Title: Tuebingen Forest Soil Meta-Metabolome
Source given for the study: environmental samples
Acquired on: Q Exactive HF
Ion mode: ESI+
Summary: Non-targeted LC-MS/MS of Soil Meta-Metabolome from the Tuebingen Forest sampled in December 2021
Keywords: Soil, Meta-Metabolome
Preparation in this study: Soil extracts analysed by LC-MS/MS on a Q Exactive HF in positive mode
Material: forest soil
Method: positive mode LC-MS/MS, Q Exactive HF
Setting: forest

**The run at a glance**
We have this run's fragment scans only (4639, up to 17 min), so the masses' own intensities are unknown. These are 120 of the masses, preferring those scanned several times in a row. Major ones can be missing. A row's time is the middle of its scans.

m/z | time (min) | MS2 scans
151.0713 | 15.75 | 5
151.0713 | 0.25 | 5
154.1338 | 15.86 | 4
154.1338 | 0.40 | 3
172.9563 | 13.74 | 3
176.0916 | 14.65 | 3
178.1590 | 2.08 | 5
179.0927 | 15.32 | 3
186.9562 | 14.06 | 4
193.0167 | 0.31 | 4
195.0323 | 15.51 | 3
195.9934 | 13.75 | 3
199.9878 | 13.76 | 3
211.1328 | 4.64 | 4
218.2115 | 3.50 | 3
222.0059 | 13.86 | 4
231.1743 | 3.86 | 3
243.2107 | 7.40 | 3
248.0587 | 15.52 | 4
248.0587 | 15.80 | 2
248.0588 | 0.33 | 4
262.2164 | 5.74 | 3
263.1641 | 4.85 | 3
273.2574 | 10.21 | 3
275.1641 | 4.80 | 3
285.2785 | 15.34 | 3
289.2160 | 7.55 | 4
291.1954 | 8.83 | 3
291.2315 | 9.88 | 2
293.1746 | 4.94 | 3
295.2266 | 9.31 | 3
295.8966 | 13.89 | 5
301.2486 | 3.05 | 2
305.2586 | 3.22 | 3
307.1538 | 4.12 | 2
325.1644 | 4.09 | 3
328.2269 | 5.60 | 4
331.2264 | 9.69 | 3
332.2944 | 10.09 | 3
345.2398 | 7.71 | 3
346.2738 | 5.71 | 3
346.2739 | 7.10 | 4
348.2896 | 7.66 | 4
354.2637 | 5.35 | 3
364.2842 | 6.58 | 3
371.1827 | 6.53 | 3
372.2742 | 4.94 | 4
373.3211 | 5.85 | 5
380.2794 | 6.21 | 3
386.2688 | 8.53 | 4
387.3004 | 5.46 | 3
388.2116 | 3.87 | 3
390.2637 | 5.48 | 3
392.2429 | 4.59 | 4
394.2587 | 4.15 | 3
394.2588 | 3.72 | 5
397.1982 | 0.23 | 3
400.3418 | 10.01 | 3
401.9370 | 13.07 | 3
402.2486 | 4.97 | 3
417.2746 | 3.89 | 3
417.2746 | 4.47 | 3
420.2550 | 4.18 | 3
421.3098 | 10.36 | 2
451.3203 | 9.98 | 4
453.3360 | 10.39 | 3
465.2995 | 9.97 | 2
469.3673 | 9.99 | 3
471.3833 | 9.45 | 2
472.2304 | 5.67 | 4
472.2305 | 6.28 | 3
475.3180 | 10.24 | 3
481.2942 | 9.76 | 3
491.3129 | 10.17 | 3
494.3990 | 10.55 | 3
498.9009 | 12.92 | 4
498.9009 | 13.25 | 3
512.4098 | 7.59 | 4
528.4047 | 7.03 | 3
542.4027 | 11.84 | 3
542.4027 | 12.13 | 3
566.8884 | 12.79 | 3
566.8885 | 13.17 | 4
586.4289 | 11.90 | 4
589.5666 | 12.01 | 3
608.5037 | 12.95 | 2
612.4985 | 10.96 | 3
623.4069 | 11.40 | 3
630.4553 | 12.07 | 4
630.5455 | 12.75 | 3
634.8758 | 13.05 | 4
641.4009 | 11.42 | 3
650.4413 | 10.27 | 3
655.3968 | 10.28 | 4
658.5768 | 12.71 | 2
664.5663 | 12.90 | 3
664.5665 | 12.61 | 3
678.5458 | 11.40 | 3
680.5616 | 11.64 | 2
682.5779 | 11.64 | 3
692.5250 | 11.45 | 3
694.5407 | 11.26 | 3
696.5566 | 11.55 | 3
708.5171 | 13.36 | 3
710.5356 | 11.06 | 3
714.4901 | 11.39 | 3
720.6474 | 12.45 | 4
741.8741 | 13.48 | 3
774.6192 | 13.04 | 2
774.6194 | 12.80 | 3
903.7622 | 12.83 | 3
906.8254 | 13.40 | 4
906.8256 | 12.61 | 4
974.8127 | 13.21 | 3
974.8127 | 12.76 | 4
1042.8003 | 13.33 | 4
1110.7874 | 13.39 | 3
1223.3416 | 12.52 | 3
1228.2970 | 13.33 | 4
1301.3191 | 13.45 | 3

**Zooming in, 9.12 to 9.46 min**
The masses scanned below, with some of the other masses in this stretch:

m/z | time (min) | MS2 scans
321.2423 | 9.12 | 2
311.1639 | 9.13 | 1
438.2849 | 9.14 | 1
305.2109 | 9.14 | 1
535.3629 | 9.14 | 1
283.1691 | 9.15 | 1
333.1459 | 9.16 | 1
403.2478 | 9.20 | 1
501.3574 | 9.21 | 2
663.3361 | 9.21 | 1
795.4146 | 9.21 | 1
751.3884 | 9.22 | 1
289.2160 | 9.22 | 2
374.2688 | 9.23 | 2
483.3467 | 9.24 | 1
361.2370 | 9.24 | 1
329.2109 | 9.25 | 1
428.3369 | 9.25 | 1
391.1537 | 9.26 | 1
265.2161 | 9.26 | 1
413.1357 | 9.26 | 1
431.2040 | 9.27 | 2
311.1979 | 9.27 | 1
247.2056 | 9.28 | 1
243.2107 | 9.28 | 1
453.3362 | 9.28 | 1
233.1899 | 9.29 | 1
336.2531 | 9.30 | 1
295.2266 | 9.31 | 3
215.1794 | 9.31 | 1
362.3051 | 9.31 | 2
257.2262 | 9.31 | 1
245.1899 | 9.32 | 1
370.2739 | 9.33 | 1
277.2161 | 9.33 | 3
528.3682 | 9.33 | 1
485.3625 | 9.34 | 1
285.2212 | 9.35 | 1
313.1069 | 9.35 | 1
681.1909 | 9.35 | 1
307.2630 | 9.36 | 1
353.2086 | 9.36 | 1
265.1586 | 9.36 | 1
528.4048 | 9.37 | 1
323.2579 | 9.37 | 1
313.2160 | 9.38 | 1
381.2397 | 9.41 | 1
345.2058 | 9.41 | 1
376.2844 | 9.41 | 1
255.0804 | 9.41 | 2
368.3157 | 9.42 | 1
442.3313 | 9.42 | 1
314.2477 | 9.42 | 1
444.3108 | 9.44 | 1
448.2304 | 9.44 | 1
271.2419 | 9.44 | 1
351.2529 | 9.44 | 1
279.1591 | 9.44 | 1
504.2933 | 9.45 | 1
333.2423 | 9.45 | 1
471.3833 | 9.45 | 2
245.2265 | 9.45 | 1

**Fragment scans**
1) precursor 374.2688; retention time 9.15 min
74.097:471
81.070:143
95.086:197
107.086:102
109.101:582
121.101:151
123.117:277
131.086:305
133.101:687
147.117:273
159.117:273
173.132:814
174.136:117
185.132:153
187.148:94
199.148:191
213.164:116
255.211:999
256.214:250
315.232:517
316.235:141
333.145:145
Level 3: related to the [M+CH3CN+H]+ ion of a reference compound, C=CC1(C)C=C2C(O)CC3C(C)(C(=O)O)CCCC3(C)C2CC1, with +CH2 (+14.0157 Da). Formula C21H32O3, [M+CH3CN+H]+. The scaffold is a hypothesis.
Fragment ions:
315.232 C21H31O2+ (loss of C2H5NO)
255.211 C19H27+
213.164 C16H21+
199.148 C15H19+
187.148 C14H19+
185.132 C14H17+
109.101 C8H13+
107.086 C8H11+
95.086 C7H11+
81.070 C6H9+

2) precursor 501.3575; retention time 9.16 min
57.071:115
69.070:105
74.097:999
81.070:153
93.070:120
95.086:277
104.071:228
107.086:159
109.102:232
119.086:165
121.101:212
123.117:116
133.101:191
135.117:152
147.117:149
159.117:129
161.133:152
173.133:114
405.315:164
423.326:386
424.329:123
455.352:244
Ion C31H49O5+, likely [M+H]+ of C31H48O5; structure open. Confidence 0.72.
Fragment ions:
455.352 C30H47O3+ (loss of CH2O2)
423.326 C29H43O2+ (loss of C2H6O3)
405.315 C29H41O+
161.133 C12H17+
119.086 C9H11+
109.102 C8H13+
107.086 C8H11+
95.086 C7H11+
93.070 C7H9+
81.070 C6H9+
69.070 C5H9+
57.071 C4H9+

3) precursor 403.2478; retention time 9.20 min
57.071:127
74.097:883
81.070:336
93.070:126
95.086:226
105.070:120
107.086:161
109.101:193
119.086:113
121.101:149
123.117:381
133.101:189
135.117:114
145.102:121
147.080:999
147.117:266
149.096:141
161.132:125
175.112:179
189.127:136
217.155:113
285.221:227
Ion C24H35O5+, likely [M+H]+ of C24H34O5; structure open. Confidence 0.92. Class: Prenol lipids.
Fragment ions:
285.221 C20H29O+
189.127 C13H17O+
175.112 C12H15O+
161.132 C12H17+
149.096 C10H13O+
147.080 C10H11O+
119.086 C9H11+
109.101 C8H13+
107.086 C8H11+
105.070 C8H9+
95.086 C7H11+
93.070 C7H9+
81.070 C6H9+
57.071 C4H9+

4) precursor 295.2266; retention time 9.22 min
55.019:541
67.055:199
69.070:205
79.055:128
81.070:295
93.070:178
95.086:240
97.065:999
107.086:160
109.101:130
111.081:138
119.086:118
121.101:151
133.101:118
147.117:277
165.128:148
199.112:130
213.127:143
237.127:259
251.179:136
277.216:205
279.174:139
Ion C18H31O3+, likely [M+H]+ of C18H30O3; structure open. Confidence 0.73.
Fragment ions:
277.216 C18H29O2+ (loss of H2O)
165.128 C11H17O+
119.086 C9H11+
111.081 C7H11O+
109.101 C8H13+
107.086 C8H11+
97.065 C6H9O+
95.086 C7H11+
93.070 C7H9+
81.070 C6H9+
79.055 C6H7+
69.070 C5H9+
67.055 C5H7+
55.019 C3H3O+

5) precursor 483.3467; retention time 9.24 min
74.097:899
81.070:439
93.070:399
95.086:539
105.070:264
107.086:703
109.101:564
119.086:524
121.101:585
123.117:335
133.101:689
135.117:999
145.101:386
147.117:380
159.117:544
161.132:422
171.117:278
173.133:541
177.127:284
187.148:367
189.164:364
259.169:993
Composition C31H47O4+; not identified further. Confidence 1.00. Class: Prenol lipids.
Fragment ions:
259.169 C17H23O2+
189.164 C14H21+
187.148 C14H19+
177.127 C12H17O+
171.117 C13H15+
161.132 C12H17+
119.086 C9H11+
109.101 C8H13+
107.086 C8H11+
105.070 C8H9+
95.086 C7H11+
93.070 C7H9+
81.070 C6H9+

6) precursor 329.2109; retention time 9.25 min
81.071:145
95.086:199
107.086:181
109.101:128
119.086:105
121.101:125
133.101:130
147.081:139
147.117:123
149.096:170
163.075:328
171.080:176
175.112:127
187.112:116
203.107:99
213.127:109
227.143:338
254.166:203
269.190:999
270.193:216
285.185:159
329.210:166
Composition C21H29O3+; not identified further. Confidence 1.00.
Fragment ions:
329.210 C21H29O3+ (precursor)
285.185 C19H25O2+ (loss of C2H4O)
269.190 C19H25O+ (loss of C2H4O2)
254.166 C18H22O+•
227.143 C16H19O+
213.127 C15H17O+
203.107 C13H15O2+
187.112 C13H15O+
175.112 C12H15O+
171.080 C12H11O+
163.075 C10H11O2+
149.096 C10H13O+
147.081 C10H11O+
119.086 C9H11+
109.101 C8H13+
107.086 C8H11+
95.086 C7H11+
81.071 C6H9+

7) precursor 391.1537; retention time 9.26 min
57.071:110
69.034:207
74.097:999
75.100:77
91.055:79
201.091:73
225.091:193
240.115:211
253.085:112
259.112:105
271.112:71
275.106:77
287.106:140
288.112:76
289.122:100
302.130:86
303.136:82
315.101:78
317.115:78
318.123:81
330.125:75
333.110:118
Neutral losses: C5H8O4 to 259.112. By mass alone: 91.055 C7H7+, 74.097 C4H12N+.

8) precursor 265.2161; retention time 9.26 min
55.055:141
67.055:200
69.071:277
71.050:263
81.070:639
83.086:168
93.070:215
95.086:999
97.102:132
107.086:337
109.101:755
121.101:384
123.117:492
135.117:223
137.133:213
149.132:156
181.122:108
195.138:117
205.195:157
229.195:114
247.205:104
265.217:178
Composition C17H29O2+; not identified further. Confidence 1.00.
Fragment ions:
265.217 C17H29O2+ (precursor)
247.205 C17H27O+ (loss of H2O)
229.195 C17H25+ (loss of 2 H2O)
205.195 C15H25+ (loss of C2H4O2)
195.138 C12H19O2+ (loss of C5H10)
181.122 C11H17O2+ (loss of C6H12)
149.132 C11H17+
137.133 C10H17+
109.101 C8H13+
107.086 C8H11+
97.102 C7H13+
95.086 C7H11+
93.070 C7H9+
83.086 C6H11+
81.070 C6H9+
71.050 C4H7O+
69.071 C5H9+
67.055 C5H7+
55.055 C4H7+

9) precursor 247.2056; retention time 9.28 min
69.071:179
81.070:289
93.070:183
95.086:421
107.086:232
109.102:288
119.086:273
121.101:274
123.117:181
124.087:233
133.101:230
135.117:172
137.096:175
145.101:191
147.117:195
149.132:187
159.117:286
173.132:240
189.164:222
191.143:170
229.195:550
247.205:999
Composition C17H27O+; not identified further. Confidence 1.00.
Fragment ions:
247.205 C17H27O+ (precursor)
229.195 C17H25+ (loss of H2O)
191.143 C13H19O+ (loss of C4H8)
189.164 C14H21+ (loss of C3H6O)
149.132 C11H17+ (loss of C6H10O)
137.096 C9H13O+
119.086 C9H11+
109.102 C8H13+
107.086 C8H11+
95.086 C7H11+
93.070 C7H9+
81.070 C6H9+
69.071 C5H9+

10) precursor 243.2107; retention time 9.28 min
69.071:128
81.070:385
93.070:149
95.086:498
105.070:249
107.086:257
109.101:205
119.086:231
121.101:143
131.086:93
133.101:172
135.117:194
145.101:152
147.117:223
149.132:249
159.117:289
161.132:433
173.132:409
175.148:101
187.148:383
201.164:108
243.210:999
Composition C18H27+; not identified further. Confidence 1.00.
Fragment ions:
243.210 C18H27+ (precursor)
201.164 C15H21+ (loss of C3H6)
187.148 C14H19+ (loss of C4H8)
175.148 C13H19+ (loss of C5H8)
161.132 C12H17+ (loss of C6H10)
149.132 C11H17+ (loss of C7H10)
119.086 C9H11+
109.101 C8H13+
107.086 C8H11+
105.070 C8H9+
95.086 C7H11+
93.070 C7H9+
81.070 C6H9+
69.071 C5H9+

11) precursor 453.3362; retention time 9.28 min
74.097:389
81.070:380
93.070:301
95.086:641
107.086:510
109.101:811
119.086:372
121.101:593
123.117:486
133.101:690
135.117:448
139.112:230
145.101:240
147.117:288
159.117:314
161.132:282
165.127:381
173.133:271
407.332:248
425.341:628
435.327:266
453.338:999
Composition C30H45O3+; not identified further. Confidence 1.00.
Fragment ions:
453.338 C30H45O3+ (precursor)
435.327 C30H43O2+ (loss of H2O)
425.341 C29H45O2+ (loss of CO)
407.332 C29H43O+ (loss of CH2O2)
165.127 C11H17O+
161.132 C12H17+
139.112 C9H15O+
119.086 C9H11+
109.101 C8H13+
107.086 C8H11+
95.086 C7H11+
93.070 C7H9+
81.070 C6H9+

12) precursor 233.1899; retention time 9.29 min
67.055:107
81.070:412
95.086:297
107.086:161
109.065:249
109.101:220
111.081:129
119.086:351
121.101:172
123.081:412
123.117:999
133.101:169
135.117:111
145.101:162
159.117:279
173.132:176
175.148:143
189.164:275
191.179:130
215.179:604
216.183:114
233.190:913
Composition C16H25O+; not identified further. Confidence 1.00.
Fragment ions:
233.190 C16H25O+ (precursor)
215.179 C16H23+ (loss of H2O)
191.179 C14H23+ (loss of C2H2O)
189.164 C14H21+ (loss of C2H4O)
175.148 C13H19+ (loss of C3H6O)
123.081 C8H11O+
119.086 C9H11+
111.081 C7H11O+
109.101 C8H13+
109.065 C7H9O+
107.086 C8H11+
95.086 C7H11+
81.070 C6H9+
67.055 C5H7+

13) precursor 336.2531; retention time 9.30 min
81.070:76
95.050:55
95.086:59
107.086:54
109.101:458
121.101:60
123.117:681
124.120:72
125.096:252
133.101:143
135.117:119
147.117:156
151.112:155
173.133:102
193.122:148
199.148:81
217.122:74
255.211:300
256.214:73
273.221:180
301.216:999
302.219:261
Ion C20H34NO3+, likely [M+NH4]+ of C20H30O3; structure open. Confidence 0.99.
Fragment ions:
301.216 C20H29O2+ (loss of H2O + NH3)
273.221 C19H29O+ (loss of CH5NO2)
255.211 C19H27+
193.122 C12H17O2+
151.112 C10H15O+
125.096 C8H13O+
109.101 C8H13+
107.086 C8H11+
95.086 C7H11+
95.050 C6H7O+
81.070 C6H9+

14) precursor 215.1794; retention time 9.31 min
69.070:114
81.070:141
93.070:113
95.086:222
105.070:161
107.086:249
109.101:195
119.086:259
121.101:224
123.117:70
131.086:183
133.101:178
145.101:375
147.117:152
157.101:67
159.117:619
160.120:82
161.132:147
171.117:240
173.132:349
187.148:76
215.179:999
Composition C16H23+; not identified further. Confidence 1.00.
Fragment ions:
215.179 C16H23+ (precursor)
187.148 C14H19+ (loss of C2H4)
171.117 C13H15+ (loss of C3H8)
161.132 C12H17+ (loss of C4H6)
157.101 C12H13+ (loss of C4H10)
119.086 C9H11+ (loss of C7H12)
109.101 C8H13+
107.086 C8H11+
105.070 C8H9+
95.086 C7H11+
93.070 C7H9+
81.070 C6H9+
69.070 C5H9+

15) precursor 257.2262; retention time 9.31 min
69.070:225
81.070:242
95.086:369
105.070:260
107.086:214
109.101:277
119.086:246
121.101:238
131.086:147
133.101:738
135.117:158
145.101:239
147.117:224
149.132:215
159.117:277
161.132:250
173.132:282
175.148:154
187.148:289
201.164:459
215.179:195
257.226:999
Composition C19H29+; not identified further. Confidence 1.00.
Fragment ions:
257.226 C19H29+ (precursor)
215.179 C16H23+ (loss of C3H6)
201.164 C15H21+ (loss of C4H8)
187.148 C14H19+ (loss of C5H10)
175.148 C13H19+ (loss of C6H10)
161.132 C12H17+ (loss of C7H12)
149.132 C11H17+
119.086 C9H11+
109.101 C8H13+
107.086 C8H11+
105.070 C8H9+
95.086 C7H11+
81.070 C6H9+
69.070 C5H9+

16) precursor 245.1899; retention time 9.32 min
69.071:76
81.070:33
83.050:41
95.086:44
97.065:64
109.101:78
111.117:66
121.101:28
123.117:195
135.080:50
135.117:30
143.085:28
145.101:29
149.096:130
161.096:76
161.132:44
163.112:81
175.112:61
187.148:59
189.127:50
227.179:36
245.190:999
Composition C17H25O+; not identified further. Confidence 1.00.
Fragment ions:
245.190 C17H25O+ (precursor)
227.179 C17H23+ (loss of H2O)
189.127 C13H17O+ (loss of C4H8)
187.148 C14H19+ (loss of C3H6O)
175.112 C12H15O+ (loss of C5H10)
163.112 C11H15O+ (loss of C6H10)
161.132 C12H17+ (loss of C5H8O)
161.096 C11H13O+ (loss of C6H12)
149.096 C10H13O+ (loss of C7H12)
143.085 C11H11+
135.080 C9H11O+
111.117 C8H15+
109.101 C8H13+
97.065 C6H9O+
95.086 C7H11+
83.050 C5H7O+
81.070 C6H9+
69.071 C5H9+

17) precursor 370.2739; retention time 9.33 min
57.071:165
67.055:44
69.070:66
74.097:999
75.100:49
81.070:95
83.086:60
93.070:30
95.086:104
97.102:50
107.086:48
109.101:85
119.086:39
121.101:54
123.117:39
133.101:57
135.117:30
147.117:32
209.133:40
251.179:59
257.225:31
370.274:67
Composition C24H36NO2+; not identified further. Confidence 0.98.
Fragment ions:
370.274 C24H36NO2+ (precursor)
251.179 C19H23+
209.133 C16H17+
109.101 C8H13+
107.086 C8H11+
97.102 C7H13+
95.086 C7H11+
83.086 C6H11+
81.070 C6H9+
74.097 C4H12N+
69.070 C5H9+
67.055 C5H7+
57.071 C4H9+

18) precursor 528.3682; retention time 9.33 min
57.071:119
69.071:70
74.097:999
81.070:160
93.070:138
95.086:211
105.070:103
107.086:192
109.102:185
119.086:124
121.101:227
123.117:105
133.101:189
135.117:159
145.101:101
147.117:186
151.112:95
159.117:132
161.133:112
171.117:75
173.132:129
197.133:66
Composition C32H50NO5+; not identified further. Confidence 0.99.
Fragment ions:
197.133 C15H17+
171.117 C13H15+
161.133 C12H17+
151.112 C10H15O+
119.086 C9H11+
109.102 C8H13+
107.086 C8H11+
105.070 C8H9+
95.086 C7H11+
93.070 C7H9+
81.070 C6H9+
69.071 C5H9+
57.071 C4H9+

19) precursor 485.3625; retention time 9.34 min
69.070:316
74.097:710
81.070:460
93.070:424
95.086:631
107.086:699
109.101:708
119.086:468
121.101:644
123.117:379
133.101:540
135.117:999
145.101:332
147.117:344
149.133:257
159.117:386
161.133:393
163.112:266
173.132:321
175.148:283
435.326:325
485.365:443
Composition C31H49O4+; not identified further. Confidence 1.00.
Fragment ions:
485.365 C31H49O4+ (precursor)
435.326 C30H43O2+
175.148 C13H19+
163.112 C11H15O+
161.133 C12H17+
149.133 C11H17+
119.086 C9H11+
109.101 C8H13+
107.086 C8H11+
95.086 C7H11+
93.070 C7H9+
81.070 C6H9+
69.070 C5H9+

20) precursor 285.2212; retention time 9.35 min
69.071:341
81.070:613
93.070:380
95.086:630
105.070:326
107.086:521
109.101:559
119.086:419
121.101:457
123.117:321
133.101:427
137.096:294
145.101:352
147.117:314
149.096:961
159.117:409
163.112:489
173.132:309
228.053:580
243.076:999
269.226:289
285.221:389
Composition C20H29O+; not identified further. Confidence 1.00.
Fragment ions:
285.221 C20H29O+ (precursor)
163.112 C11H15O+
149.096 C10H13O+
137.096 C9H13O+
119.086 C9H11+
109.101 C8H13+
107.086 C8H11+
105.070 C8H9+
95.086 C7H11+
93.070 C7H9+
81.070 C6H9+
69.071 C5H9+

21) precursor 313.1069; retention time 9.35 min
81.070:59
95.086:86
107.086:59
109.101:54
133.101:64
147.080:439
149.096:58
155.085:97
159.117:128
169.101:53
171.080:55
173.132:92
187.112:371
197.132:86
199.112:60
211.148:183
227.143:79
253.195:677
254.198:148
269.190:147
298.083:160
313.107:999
Ion formula probably C18H17O5+.

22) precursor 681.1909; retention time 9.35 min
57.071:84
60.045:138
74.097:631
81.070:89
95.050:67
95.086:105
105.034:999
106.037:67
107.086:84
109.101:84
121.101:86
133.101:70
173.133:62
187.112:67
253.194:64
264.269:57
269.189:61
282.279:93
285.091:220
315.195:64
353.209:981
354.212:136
By mass alone: 109.101 C8H13+, 107.086 C8H11+, 95.086 C7H11+, 81.070 C6H9+, 74.097 C4H12N+.

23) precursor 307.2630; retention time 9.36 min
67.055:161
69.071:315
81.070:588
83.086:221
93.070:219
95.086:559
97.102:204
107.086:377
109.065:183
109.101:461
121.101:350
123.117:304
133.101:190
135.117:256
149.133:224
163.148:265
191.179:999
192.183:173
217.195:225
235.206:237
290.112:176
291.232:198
Ion C20H35O2+, likely [M+H]+ of C20H34O2; structure open. Confidence 0.74.
Fragment ions:
291.232 C19H31O2+ (loss of CH4)
235.206 C16H27O+ (loss of C4H8O)
217.195 C16H25+ (loss of C4H10O2)
191.179 C14H23+
163.148 C12H19+
149.133 C11H17+
109.101 C8H13+
109.065 C7H9O+
107.086 C8H11+
97.102 C7H13+
95.086 C7H11+
93.070 C7H9+
83.086 C6H11+
81.070 C6H9+
69.071 C5H9+
67.055 C5H7+

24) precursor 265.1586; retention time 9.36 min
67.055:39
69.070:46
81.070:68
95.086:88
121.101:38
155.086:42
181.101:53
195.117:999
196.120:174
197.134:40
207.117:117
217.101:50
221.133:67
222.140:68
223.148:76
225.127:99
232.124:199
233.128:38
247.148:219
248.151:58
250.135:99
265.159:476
Composition C19H21O+; not identified further. Confidence 0.99.
Fragment ions:
265.159 C19H21O+ (precursor)
247.148 C19H19+ (loss of H2O)
232.124 C18H16+•
225.127 C16H17O+ (loss of C3H4)
223.148 C17H19+ (loss of C2H2O)
221.133 C17H17+ (loss of C2H4O)
217.101 C17H13+
207.117 C16H15+ (loss of C3H6O)
195.117 C15H15+ (loss of C4H6O)
181.101 C14H13+ (loss of C5H8O)
155.086 C12H11+
95.086 C7H11+
81.070 C6H9+
69.070 C5H9+

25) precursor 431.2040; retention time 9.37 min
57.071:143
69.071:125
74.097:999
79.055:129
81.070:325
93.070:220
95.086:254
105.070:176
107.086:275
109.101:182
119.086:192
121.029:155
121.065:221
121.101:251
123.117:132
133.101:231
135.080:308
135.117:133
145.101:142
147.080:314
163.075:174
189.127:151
Ion C22H32NaO7+, likely [M+Na]+ of C22H32O7; structure open. Confidence 0.92.
Fragment ions:
189.127 C13H17O+
163.075 C10H11O2+
147.080 C10H11O+
135.080 C9H11O+
121.065 C8H9O+
121.029 C7H5O2+
119.086 C9H11+
109.101 C8H13+
107.086 C8H11+
105.070 C8H9+
95.086 C7H11+
93.070 C7H9+
81.070 C6H9+
79.055 C6H7+
69.071 C5H9+
57.071 C4H9+

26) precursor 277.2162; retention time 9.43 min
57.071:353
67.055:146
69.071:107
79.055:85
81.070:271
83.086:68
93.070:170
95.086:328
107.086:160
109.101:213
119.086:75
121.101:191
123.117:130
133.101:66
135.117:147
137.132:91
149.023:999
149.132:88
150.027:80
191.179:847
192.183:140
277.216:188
Composition C18H29O2+; not identified further. Confidence 0.99.
Fragment ions:
277.216 C18H29O2+ (precursor)
191.179 C14H23+ (loss of C4H6O2)
149.132 C11H17+
137.132 C10H17+
119.086 C9H11+
109.101 C8H13+
107.086 C8H11+
95.086 C7H11+
93.070 C7H9+
83.086 C6H11+
81.070 C6H9+
79.055 C6H7+
69.071 C5H9+
67.055 C5H7+
57.071 C4H9+

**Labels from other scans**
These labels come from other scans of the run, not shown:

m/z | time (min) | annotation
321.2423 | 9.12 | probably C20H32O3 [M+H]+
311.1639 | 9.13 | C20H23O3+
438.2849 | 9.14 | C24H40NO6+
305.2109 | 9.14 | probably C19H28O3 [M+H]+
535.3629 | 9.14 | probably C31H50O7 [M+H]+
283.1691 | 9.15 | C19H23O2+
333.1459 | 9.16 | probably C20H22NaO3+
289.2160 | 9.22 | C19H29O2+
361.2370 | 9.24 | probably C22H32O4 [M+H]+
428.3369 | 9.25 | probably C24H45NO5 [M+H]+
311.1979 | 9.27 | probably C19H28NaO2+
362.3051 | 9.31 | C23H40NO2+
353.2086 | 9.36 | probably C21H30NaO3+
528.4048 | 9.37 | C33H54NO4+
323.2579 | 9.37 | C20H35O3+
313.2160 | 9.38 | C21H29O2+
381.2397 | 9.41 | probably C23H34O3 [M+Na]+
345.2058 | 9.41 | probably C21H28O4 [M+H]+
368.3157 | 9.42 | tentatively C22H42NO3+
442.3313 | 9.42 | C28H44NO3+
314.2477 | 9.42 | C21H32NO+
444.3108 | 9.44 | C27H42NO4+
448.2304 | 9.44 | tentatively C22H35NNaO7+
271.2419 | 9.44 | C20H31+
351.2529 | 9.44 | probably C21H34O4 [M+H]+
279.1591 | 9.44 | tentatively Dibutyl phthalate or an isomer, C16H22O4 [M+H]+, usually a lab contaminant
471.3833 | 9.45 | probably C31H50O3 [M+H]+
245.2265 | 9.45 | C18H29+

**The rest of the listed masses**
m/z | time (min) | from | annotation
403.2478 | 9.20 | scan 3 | probably C24H34O5 [M+H]+
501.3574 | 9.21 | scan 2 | probably C31H48O5 [M+H]+
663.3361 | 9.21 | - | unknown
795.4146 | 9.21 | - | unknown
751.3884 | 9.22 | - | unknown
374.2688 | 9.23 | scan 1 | probably C21H32O3 [M+CH3CN+H]+
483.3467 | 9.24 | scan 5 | C31H47O4+
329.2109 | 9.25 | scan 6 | C21H29O3+
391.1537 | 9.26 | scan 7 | unknown
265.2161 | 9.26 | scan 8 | C17H29O2+
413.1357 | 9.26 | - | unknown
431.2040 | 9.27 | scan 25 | probably C22H32O7 [M+Na]+
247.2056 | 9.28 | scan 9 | C17H27O+
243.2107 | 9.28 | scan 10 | C18H27+
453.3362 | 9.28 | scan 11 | C30H45O3+
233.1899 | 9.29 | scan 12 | C16H25O+
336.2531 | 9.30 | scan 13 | probably C20H30O3 [M+NH4]+
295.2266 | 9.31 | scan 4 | probably C18H30O3 [M+H]+
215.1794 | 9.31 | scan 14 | C16H23+
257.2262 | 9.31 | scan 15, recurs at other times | C19H29+ (perhaps background, or a peak's tail)
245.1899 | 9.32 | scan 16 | C17H25O+
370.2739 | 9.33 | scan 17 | C24H36NO2+
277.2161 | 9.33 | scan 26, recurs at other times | C18H29O2+ (perhaps background, or a peak's tail)
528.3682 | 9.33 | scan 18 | C32H50NO5+
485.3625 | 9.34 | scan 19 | C31H49O4+
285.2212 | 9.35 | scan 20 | C20H29O+
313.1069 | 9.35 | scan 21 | tentatively C18H17O5+
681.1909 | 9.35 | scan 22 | unknown
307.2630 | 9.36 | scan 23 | probably C20H34O2 [M+H]+
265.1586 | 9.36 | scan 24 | C19H21O+
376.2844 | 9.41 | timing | probably [M+NH4]+ of the molecule that gives 381.2397 (C23H34O3)
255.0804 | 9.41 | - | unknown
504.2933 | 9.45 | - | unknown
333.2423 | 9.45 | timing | probably [M+H-H2O]+ of the molecule that gives 351.2529 (C21H34O4)

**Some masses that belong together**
- At 9.41 min, 2 masses probably come from one molecule, C23H34O3: 381.2397 [M+Na]+ and 376.2844 [M+NH4]+.
- At 9.44 min, 2 masses probably come from one molecule, C21H34O4: 351.2529 [M+H]+ and 333.2423 [M+H-H2O]+.